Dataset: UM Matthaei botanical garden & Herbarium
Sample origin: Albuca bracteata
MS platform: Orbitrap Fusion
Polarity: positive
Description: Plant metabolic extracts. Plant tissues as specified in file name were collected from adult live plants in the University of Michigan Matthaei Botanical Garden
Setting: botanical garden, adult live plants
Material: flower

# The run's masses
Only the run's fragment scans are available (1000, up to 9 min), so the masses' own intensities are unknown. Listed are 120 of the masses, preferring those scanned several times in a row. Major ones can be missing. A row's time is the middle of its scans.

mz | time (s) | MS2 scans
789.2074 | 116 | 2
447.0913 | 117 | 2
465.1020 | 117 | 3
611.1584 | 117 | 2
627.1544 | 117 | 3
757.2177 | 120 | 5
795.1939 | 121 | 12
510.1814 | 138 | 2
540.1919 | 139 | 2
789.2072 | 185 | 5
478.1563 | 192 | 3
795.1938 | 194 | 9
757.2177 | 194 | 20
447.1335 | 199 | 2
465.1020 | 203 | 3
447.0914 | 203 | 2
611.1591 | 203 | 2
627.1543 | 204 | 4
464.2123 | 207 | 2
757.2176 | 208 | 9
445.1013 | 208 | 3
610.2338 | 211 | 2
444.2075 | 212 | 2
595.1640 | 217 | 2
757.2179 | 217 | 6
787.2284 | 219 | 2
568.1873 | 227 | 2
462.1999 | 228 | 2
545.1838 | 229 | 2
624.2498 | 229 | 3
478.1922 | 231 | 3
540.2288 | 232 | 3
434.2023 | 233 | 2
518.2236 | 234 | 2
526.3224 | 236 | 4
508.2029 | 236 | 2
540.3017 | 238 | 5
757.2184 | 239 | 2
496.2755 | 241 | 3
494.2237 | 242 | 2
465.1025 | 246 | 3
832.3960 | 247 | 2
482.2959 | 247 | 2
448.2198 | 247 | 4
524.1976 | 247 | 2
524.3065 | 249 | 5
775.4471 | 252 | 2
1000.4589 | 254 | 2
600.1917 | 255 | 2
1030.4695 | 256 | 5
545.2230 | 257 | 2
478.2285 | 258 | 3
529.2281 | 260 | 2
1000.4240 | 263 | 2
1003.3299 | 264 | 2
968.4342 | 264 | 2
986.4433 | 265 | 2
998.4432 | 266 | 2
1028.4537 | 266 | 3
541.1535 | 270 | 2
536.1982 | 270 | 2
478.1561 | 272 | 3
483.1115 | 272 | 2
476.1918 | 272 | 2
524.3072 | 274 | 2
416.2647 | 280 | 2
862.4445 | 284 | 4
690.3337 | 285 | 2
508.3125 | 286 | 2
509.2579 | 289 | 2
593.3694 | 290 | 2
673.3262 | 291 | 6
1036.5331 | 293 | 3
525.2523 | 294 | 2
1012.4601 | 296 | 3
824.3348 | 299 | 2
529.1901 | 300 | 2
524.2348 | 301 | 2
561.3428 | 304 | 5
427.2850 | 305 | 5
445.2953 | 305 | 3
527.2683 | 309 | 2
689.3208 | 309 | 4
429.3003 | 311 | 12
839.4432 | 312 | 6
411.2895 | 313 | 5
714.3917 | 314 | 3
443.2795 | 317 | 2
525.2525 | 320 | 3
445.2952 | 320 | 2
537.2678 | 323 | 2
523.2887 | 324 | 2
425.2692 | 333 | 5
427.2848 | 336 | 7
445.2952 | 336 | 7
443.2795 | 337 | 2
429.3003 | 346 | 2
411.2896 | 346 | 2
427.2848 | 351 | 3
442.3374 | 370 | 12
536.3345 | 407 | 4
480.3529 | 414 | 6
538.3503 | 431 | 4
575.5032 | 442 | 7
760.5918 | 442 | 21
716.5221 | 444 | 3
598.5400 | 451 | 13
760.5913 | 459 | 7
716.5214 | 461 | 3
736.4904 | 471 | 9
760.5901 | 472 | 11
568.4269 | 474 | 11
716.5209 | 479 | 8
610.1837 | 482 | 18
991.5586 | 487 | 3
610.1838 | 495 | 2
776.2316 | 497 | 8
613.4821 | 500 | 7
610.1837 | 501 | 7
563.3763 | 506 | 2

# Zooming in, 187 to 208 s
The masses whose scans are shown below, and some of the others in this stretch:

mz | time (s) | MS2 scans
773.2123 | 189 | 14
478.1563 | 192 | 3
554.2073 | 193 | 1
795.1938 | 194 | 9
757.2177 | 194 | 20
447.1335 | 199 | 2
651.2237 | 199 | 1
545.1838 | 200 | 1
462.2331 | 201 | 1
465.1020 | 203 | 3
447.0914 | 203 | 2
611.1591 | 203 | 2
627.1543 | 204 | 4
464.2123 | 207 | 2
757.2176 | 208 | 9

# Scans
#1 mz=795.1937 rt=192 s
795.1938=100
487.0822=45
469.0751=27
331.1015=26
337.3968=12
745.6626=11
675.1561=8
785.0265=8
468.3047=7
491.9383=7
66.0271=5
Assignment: Best ion formula, uncertain: C33H40NaO21+. A better scan would help confirm this.

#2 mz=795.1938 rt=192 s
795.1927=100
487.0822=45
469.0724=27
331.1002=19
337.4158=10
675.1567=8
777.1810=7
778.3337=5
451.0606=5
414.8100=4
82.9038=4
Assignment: Best ion formula, uncertain: C33H40NaO21+. A better scan would help confirm this.

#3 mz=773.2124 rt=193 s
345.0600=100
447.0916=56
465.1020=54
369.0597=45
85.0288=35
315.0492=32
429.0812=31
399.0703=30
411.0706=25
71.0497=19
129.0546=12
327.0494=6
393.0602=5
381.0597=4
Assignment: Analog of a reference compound (CC1OC(OC2C(c3c(O)cc(OC4OC(CO)C(O)C(O)C4O)c4c(=O)cc(-c5ccc(O)cc5)oc34)OC(CO)C(O)C2O)C(O)C(O)C1O); mass difference +31.9898, +O2. That gives C33H40O21 ([M+H]+). Most simply two more oxygens, position undetermined. The link is tentative.
Assigned peaks:
71.0497 C4H7O+
85.0288 C4H5O2+
315.0492 C16H11O7+
327.0494 C17H11O7+
345.0600 C17H13O8+
369.0597 C19H13O8+
381.0597 C20H13O8+
393.0602 C21H13O8+
399.0703 C20H15O9+
411.0706 C21H15O9+
429.0812 C21H17O10+
447.0916 C21H19O11+
465.1020 C21H21O12+

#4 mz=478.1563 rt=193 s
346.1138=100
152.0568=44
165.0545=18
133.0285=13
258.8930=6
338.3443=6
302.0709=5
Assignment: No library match. Formula candidates: C20H32NO8S2+, score 0.51. If C20H32NO8S2+: fragments: 346.1138 C15H24NO4S2+, 302.0709 C12H16NO6S+, 165.0545 C9H9O3+, 152.0568 C5H14NS2+, 133.0285 C8H5O2+. Mass differences fit C5H8O4 to 346.1138.

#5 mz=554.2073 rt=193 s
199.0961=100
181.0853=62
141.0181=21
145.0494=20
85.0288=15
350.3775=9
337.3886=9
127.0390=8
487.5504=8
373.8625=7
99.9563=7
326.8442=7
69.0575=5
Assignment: Likely formula C22H32O15 ([M+NH4]+, ion C22H36NO15+).
Assigned peaks:
85.0288 C4H5O2+
127.0390 C6H7O3+
141.0181 C6H5O4+
145.0494 C6H9O4+
181.0853 C10H13O3+
199.0961 C10H15O4+

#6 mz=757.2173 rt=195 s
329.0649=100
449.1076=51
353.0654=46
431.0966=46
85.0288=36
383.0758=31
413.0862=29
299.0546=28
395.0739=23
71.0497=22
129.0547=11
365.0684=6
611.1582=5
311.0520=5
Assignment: The ion is C33H41O20+. Likely class: Flavonoids.
Assigned peaks:
71.0497 C4H7O+
85.0288 C4H5O2+
129.0547 C6H9O3+
299.0546 C16H11O6+
329.0649 C17H13O7+
353.0654 C19H13O7+
383.0758 C20H15O8+
413.0862 C21H17O9+
431.0966 C21H19O10+
449.1076 C21H21O11+
611.1582 C27H31O16+

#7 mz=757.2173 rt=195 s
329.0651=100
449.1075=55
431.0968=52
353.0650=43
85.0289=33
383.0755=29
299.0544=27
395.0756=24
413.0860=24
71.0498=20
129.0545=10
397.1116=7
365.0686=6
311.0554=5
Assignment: The ion is C33H41O20+. Likely class: Flavonoids.
Assigned peaks:
71.0498 C4H7O+
85.0289 C4H5O2+
129.0545 C6H9O3+
299.0544 C16H11O6+
311.0554 C17H11O6+
329.0651 C17H13O7+
353.0650 C19H13O7+
383.0755 C20H15O8+
395.0756 C21H15O8+
397.1116 C18H21O10+
413.0860 C21H17O9+
431.0968 C21H19O10+
449.1075 C21H21O11+

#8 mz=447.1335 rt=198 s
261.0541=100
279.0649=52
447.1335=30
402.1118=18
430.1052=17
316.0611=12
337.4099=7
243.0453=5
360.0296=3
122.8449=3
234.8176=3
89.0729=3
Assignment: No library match. Formula candidates: C20H23N4O6S+, score 0.75. If C20H23N4O6S+: assigned ions: 430.1052 C20H20N3O6S+, 402.1118 C19H20N3O5S+. Mass differences fit CH3NO to 402.1118.

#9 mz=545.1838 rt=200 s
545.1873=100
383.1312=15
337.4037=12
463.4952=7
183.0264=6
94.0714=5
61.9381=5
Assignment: The ion is C22H34NaO14+. Another ion of the same compound would help confirm this.

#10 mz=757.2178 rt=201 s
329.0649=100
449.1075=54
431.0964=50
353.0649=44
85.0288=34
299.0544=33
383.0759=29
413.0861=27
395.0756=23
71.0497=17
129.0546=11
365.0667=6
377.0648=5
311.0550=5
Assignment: The ion is C33H41O20+. Likely class: Flavonoids.
Assigned peaks:
71.0497 C4H7O+
85.0288 C4H5O2+
129.0546 C6H9O3+
299.0544 C16H11O6+
311.0550 C17H11O6+
329.0649 C17H13O7+
353.0649 C19H13O7+
365.0667 C20H13O7+
377.0648 C21H13O7+
383.0759 C20H15O8+
395.0756 C21H15O8+
413.0861 C21H17O9+
431.0964 C21H19O10+
449.1075 C21H21O11+

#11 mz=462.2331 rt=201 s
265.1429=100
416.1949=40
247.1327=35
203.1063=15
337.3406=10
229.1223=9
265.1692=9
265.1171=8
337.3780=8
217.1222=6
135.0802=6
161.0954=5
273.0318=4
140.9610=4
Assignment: Likely formula C21H32O10 ([M+NH4]+, ion C21H36NO10+).
Structure candidates for C21H32O10 [M+NH4]+, most likely first:
dihydrophaseic acid 4-O-glucoside, CC(C=CC1(O)C2(C)COC1(C)CC(OC1OC(CO)C(O)C(O)C1O)C2)=CC(=O)O: 0.32
CC1C2(OC3OC(CO)C(O)C(O)C3O)CC34CC(=O)OC3(CC(O)C4C)C1(C)CO2: 0.11
not listed: 0.57
Assigned peaks:
135.0802 C9H11O+
161.0954 C11H13O+
203.1063 C13H15O2+
217.1222 C14H17O2+
229.1223 C15H17O2+
247.1327 C15H19O3+
265.1429 C15H21O4+

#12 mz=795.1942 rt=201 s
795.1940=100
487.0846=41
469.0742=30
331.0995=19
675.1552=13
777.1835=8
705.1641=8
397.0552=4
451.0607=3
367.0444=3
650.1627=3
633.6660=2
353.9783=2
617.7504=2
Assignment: Likely formula C33H40O21 ([M+Na]+, ion C33H40NaO21+).
Assigned peaks:
331.0995 C12H20NaO9+
469.0742 C21H18NaO11+
487.0846 C21H20NaO12+
777.1835 C33H38NaO20+ loss of H2O
795.1940 precursor

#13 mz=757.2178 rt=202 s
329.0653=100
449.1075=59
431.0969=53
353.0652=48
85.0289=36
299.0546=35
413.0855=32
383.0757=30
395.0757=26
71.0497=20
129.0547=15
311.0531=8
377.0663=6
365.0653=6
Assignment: The ion is C33H41O20+. Likely class: Flavonoids.
Assigned peaks:
71.0497 C4H7O+
85.0289 C4H5O2+
129.0547 C6H9O3+
299.0546 C16H11O6+
329.0653 C17H13O7+
353.0652 C19H13O7+
365.0653 C20H13O7+
377.0663 C21H13O7+
383.0757 C20H15O8+
395.0757 C21H15O8+
413.0855 C21H17O9+
431.0969 C21H19O10+
449.1075 C21H21O11+

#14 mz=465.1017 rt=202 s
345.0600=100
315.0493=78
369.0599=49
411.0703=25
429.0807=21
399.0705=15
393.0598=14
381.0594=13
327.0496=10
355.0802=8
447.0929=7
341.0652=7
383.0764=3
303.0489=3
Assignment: The ion is C21H21O12+.
Assigned peaks:
315.0493 C16H11O7+
327.0496 C17H11O7+
341.0652 C18H13O7+
345.0600 C17H13O8+
355.0802 C19H15O7+
369.0599 C19H13O8+
381.0594 C20H13O8+
393.0598 C21H13O8+
399.0705 C20H15O9+
411.0703 C21H15O9+ loss of 3 H2O
429.0807 C21H17O10+ loss of 2 H2O
447.0929 C21H19O11+ loss of H2O

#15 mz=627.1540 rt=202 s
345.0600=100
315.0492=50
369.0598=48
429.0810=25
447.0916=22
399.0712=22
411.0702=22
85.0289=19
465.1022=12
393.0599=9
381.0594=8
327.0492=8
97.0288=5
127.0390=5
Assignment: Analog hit: Vitexin 2''-O-beta-D-glucoside | O=c1cc(-c2ccc(O)cc2)oc2c(C3OC(CO)C(O)C(O)C3OC3OC(CO)C(O)C(O)C3O)c(O)cc(O)c12 | [M+H]+ | delta +31.9898 | +O2. Formula C27H30O17, [M+H]+. Most simply two more oxygens, position undetermined. Treat the relationship as a lead only.
Assigned peaks:
85.0289 C4H5O2+
97.0288 C5H5O2+
127.0390 C6H7O3+
315.0492 C16H11O7+
327.0492 C17H11O7+
345.0600 C17H13O8+
369.0598 C19H13O8+
399.0712 C20H15O9+
429.0810 C21H17O10+
447.0916 C21H19O11+
465.1022 C21H21O12+

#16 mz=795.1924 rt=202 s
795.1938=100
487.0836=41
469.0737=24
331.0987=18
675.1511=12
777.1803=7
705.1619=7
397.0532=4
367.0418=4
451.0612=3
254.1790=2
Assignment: Likely formula C33H40O21 ([M+Na]+, ion C33H40NaO21+).
Assigned peaks:
331.0987 C12H20NaO9+
367.0418 C17H12NaO8+
397.0532 C18H14NaO9+
469.0737 C21H18NaO11+
487.0836 C21H20NaO12+
675.1511 C29H32NaO17+
705.1619 C30H34NaO18+ loss of C3H6O3
795.1938 precursor

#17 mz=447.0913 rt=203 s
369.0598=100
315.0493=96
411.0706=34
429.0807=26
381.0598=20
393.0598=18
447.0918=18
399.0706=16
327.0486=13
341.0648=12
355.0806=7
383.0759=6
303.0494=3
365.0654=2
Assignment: The ion is C21H19O11+.
Structure candidates for C21H20O12 [M+H-H2O]+, most likely first:
6-C-Glucosylquercetin, O=c1c(O)c(-c2ccc(O)c(O)c2)oc2cc(O)c(C3OC(CO)C(O)C(O)C3O)c(O)c12: 0.10
not listed: 0.90
Assigned peaks:
315.0493 C16H11O7+
327.0486 C17H11O7+
341.0648 C18H13O7+
355.0806 C19H15O7+ loss of C2H4O4
369.0598 C19H13O8+ loss of C2H6O3
381.0598 C20H13O8+
383.0759 C20H15O8+ loss of CH2O2 + H2O
393.0598 C21H13O8+ loss of 3 H2O
399.0706 C20H15O9+ loss of CH4O2
411.0706 C21H15O9+ loss of 2 H2O
429.0807 C21H17O10+ loss of H2O
447.0918 precursor

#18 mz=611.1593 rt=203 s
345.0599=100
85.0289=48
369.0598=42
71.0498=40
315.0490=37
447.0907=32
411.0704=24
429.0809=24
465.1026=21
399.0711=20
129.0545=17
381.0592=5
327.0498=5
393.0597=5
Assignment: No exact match. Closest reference: isovitexin 2''-O-rhamnoside, CC1OC(OC2C(c3c(O)cc4oc(-c5ccc(O)cc5)cc(=O)c4c3O)OC(CO)C(O)C2O)C(O)C(O)C1O ([M+H]+ 579.1708), shifted by +31.9898 (+O2). So [M+H]+ of C27H30O16. Reads as two more oxygens. The formula is firmer than the structure.
Assigned peaks:
71.0498 C4H7O+
85.0289 C4H5O2+
129.0545 C6H9O3+
315.0490 C16H11O7+
327.0498 C17H11O7+
345.0599 C17H13O8+
369.0598 C19H13O8+
399.0711 C20H15O9+
429.0809 C21H17O10+
447.0907 C21H19O11+
465.1026 C21H21O12+

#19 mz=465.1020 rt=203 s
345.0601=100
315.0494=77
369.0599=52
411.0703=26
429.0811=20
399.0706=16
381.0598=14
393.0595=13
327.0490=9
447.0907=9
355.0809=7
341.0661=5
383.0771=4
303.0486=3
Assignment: The ion is C21H21O12+.
Assigned peaks:
315.0494 C16H11O7+
327.0490 C17H11O7+
341.0661 C18H13O7+
345.0601 C17H13O8+
355.0809 C19H15O7+
369.0599 C19H13O8+
381.0598 C20H13O8+
383.0771 C20H15O8+
393.0595 C21H13O8+
399.0706 C20H15O9+
411.0703 C21H15O9+ loss of 3 H2O
429.0811 C21H17O10+ loss of 2 H2O
447.0907 C21H19O11+ loss of H2O

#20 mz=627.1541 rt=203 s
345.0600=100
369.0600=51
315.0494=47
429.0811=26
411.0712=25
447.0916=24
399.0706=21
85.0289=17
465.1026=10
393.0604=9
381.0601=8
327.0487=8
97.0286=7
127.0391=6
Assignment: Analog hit: Vitexin 2''-O-beta-D-glucoside | O=c1cc(-c2ccc(O)cc2)oc2c(C3OC(CO)C(O)C(O)C3OC3OC(CO)C(O)C(O)C3O)c(O)cc(O)c12 | [M+H]+ | delta +31.9898 | +O2. So [M+H]+ of C27H30O17. Probably two more oxygens; the site is not known. The link is tentative.
Assigned peaks:
85.0289 C4H5O2+
97.0286 C5H5O2+
127.0391 C6H7O3+
315.0494 C16H11O7+
327.0487 C17H11O7+
345.0600 C17H13O8+
369.0600 C19H13O8+
399.0706 C20H15O9+
429.0811 C21H17O10+
447.0916 C21H19O11+
465.1026 C21H21O12+

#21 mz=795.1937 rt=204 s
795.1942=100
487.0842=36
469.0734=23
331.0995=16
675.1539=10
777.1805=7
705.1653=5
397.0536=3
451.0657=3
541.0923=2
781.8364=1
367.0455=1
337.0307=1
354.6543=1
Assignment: Likely formula C33H40O21 ([M+Na]+, ion C33H40NaO21+).
Assigned peaks:
331.0995 C12H20NaO9+
397.0536 C18H14NaO9+
451.0657 C21H16NaO10+
469.0734 C21H18NaO11+
487.0842 C21H20NaO12+
795.1942 precursor

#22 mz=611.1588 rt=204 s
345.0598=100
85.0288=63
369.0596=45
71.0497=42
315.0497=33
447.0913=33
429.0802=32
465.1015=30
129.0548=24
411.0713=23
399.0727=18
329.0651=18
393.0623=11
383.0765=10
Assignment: The ion is C27H31O16+. Likely class: Flavonoids.
Assigned peaks:
71.0497 C4H7O+
85.0288 C4H5O2+
129.0548 C6H9O3+
315.0497 C16H11O7+
329.0651 C17H13O7+
345.0598 C17H13O8+
369.0596 C19H13O8+
383.0765 C20H15O8+
399.0727 C20H15O9+
429.0802 C21H17O10+
447.0913 C21H19O11+
465.1015 C21H21O12+

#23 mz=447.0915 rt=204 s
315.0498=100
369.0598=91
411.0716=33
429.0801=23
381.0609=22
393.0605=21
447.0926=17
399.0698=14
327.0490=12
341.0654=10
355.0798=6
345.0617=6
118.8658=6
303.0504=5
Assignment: The ion is C21H19O11+.
Assigned peaks:
303.0504 C15H11O7+
315.0498 C16H11O7+
327.0490 C17H11O7+
341.0654 C18H13O7+
345.0617 C17H13O8+
355.0798 C19H15O7+ loss of C2H4O4
369.0598 C19H13O8+ loss of C2H6O3
381.0609 C20H13O8+
393.0605 C21H13O8+ loss of 3 H2O
399.0698 C20H15O9+ loss of CH4O2
411.0716 C21H15O9+ loss of 2 H2O
429.0801 C21H17O10+ loss of H2O
447.0926 precursor

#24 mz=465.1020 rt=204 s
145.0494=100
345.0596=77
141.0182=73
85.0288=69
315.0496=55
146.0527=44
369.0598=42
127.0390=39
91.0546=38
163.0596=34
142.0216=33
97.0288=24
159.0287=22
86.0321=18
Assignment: The ion is C21H21O12+.
Assigned peaks:
85.0288 C4H5O2+
91.0546 C7H7+
97.0288 C5H5O2+
127.0390 C6H7O3+
141.0182 C6H5O4+
145.0494 C6H9O4+
159.0287 C6H7O5+
163.0596 C6H11O5+
315.0496 C16H11O7+
345.0596 C17H13O8+
369.0598 C19H13O8+

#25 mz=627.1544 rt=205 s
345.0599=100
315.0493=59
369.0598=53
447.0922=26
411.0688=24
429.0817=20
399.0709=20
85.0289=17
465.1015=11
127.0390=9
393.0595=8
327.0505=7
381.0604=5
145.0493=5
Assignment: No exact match. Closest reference: Vitexin 2''-O-beta-D-glucoside, O=c1cc(-c2ccc(O)cc2)oc2c(C3OC(CO)C(O)C(O)C3OC3OC(CO)C(O)C(O)C3O)c(O)cc(O)c12 ([M+H]+ 595.1657), shifted by +31.9898 (+O2). Ion C27H31O17+, neutral C27H30O17. Probably two more oxygens; the site is not known. The formula is firmer than the structure.
Assigned peaks:
85.0289 C4H5O2+
127.0390 C6H7O3+
315.0493 C16H11O7+
327.0505 C17H11O7+
345.0599 C17H13O8+
369.0598 C19H13O8+
399.0709 C20H15O9+
429.0817 C21H17O10+
447.0922 C21H19O11+
465.1015 C21H21O12+

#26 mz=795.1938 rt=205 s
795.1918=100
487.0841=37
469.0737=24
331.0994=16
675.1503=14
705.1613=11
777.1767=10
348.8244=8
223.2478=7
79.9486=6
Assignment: Likely formula C33H40O21 ([M+Na]+, ion C33H40NaO21+).
Assigned peaks:
331.0994 C12H20NaO9+
469.0737 C21H18NaO11+
487.0841 C21H20NaO12+
675.1503 C29H32NaO17+
705.1613 C30H34NaO18+ loss of C3H6O3
795.1918 precursor

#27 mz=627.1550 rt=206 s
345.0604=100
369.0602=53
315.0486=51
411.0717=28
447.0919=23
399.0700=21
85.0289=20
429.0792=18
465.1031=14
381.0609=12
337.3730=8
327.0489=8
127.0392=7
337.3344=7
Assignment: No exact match. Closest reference: Vitexin 2''-O-beta-D-glucoside, O=c1cc(-c2ccc(O)cc2)oc2c(C3OC(CO)C(O)C(O)C3OC3OC(CO)C(O)C(O)C3O)c(O)cc(O)c12 ([M+H]+ 595.1657), shifted by +31.9898 (+O2). Likely C27H30O17, observed as [M+H]+. The formula is firmer than the structure.
Assigned peaks:
85.0289 C4H5O2+
127.0392 C6H7O3+
315.0486 C16H11O7+
327.0489 C17H11O7+
345.0604 C17H13O8+
369.0602 C19H13O8+
399.0700 C20H15O9+
447.0919 C21H19O11+
465.1031 C21H21O12+

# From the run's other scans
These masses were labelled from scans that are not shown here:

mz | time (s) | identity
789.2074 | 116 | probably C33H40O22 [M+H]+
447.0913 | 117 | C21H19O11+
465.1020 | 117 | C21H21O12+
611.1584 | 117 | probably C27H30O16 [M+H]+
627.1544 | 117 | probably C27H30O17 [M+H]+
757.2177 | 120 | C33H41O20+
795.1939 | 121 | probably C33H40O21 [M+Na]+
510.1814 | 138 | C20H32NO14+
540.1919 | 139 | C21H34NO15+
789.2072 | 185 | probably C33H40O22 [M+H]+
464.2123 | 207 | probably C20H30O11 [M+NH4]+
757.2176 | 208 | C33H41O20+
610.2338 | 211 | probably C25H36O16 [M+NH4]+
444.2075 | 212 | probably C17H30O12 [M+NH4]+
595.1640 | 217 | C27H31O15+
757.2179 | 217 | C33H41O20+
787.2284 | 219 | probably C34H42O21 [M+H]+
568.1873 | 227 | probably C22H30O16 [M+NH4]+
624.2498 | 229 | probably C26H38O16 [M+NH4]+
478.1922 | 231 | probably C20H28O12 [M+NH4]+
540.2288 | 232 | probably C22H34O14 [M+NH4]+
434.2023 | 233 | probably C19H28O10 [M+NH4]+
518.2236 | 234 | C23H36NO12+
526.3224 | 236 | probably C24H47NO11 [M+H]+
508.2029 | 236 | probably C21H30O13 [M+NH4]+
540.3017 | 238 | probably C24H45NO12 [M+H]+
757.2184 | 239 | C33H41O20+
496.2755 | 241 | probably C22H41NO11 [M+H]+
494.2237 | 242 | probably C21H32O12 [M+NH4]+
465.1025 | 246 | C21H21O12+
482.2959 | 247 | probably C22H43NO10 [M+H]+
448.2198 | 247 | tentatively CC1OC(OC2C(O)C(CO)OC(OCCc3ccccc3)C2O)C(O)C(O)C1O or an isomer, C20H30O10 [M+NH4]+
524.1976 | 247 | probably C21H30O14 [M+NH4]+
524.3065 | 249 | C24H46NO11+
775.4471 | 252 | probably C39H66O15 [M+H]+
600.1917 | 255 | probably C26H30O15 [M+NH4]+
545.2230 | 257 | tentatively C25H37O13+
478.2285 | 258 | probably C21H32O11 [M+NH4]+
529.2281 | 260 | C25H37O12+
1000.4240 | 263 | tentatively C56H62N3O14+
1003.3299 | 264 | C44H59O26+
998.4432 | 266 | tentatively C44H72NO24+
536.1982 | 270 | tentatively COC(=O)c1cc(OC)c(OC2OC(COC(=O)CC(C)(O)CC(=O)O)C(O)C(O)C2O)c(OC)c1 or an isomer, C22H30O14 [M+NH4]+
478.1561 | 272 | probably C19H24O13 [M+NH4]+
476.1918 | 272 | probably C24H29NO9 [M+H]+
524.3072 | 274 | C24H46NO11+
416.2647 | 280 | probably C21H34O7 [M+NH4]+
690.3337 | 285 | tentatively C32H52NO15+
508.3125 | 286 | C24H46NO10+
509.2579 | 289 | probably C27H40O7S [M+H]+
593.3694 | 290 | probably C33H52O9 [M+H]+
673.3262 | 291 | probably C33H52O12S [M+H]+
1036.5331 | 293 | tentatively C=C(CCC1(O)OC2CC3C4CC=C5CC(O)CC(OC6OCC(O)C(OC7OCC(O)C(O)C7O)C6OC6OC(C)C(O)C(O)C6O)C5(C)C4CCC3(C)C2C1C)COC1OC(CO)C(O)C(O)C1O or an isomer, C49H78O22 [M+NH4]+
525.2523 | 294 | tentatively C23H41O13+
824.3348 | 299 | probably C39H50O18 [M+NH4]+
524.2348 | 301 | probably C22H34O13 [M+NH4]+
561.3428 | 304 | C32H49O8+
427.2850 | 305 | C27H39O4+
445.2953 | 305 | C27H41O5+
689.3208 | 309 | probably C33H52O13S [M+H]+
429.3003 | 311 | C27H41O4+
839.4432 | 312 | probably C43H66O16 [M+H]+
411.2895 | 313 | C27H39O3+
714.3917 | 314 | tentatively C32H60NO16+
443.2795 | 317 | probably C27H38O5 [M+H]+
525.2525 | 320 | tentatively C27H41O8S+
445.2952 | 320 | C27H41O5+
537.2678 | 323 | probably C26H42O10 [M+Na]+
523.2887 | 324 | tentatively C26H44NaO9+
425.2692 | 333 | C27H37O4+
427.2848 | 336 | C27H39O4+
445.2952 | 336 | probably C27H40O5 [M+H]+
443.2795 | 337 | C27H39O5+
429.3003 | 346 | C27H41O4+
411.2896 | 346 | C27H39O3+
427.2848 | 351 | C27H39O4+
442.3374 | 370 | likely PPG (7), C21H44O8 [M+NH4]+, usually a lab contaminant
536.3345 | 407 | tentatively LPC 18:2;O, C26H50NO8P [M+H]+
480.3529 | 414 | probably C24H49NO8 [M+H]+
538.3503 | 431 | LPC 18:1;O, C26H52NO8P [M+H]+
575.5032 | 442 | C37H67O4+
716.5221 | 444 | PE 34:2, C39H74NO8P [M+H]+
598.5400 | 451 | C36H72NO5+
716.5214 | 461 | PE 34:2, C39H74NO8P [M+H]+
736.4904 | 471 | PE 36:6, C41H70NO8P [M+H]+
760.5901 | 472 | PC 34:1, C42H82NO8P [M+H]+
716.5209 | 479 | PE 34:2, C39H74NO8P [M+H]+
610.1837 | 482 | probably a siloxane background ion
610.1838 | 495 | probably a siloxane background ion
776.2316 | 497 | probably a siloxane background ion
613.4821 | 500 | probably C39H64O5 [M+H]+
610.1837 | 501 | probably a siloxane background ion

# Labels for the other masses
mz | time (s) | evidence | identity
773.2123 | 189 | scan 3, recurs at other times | probably C33H40O21 [M+H]+ (perhaps background, or a peak's tail)
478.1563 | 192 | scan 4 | unassigned
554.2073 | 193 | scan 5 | probably C22H32O15 [M+NH4]+
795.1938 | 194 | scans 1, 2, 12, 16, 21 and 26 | probably C33H40O21 [M+Na]+
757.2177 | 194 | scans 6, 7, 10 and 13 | C33H41O20+
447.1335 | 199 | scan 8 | unassigned
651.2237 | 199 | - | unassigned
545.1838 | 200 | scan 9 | probably C22H34NaO14+
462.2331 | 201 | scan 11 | probably C21H32O10 [M+NH4]+
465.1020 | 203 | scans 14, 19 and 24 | C21H21O12+
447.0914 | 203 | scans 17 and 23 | C21H19O11+
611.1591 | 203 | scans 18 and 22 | probably C27H30O16 [M+H]+
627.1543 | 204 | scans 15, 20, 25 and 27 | probably C27H30O17 [M+H]+
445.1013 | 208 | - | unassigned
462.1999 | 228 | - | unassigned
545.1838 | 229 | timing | probably [M+Na]+ of the molecule that gives 540.2288 (C22H34O14)
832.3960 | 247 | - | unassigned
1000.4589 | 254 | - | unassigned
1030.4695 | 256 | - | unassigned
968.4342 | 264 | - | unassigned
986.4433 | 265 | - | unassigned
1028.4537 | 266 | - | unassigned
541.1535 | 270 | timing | probably [M+Na]+ of the molecule that gives 536.1982 (C22H30O14)
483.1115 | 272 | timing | probably [M+Na]+ of the molecule that gives 478.1561 (C19H24O13)
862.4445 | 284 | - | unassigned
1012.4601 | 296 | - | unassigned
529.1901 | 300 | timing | probably [M+Na]+ of the molecule that gives 524.2348 (C22H34O13)
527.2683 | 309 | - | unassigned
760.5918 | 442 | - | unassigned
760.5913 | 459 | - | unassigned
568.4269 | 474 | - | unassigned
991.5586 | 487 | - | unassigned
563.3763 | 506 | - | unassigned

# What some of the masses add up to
- At 232 s, 2 masses probably come from one molecule, C22H34O14: 540.2288 [M+NH4]+ and 545.1838 [M+Na]+.
- At 270 s, 2 masses probably come from one molecule, tentatively COC(=O)c1cc(OC)c(OC2OC(COC(=O)CC(C)(O)CC(=O)O)C(O)C(O)C2O)c(OC)c1 or an isomer (C22H30O14): 536.1982 [M+NH4]+ and 541.1535 [M+Na]+.
- At 272 s, 2 masses probably come from one molecule, C19H24O13: 478.1561 [M+NH4]+ and 483.1115 [M+Na]+.
- At 301 s, 2 masses probably come from one molecule, C22H34O13: 524.2348 [M+NH4]+ and 529.1901 [M+Na]+.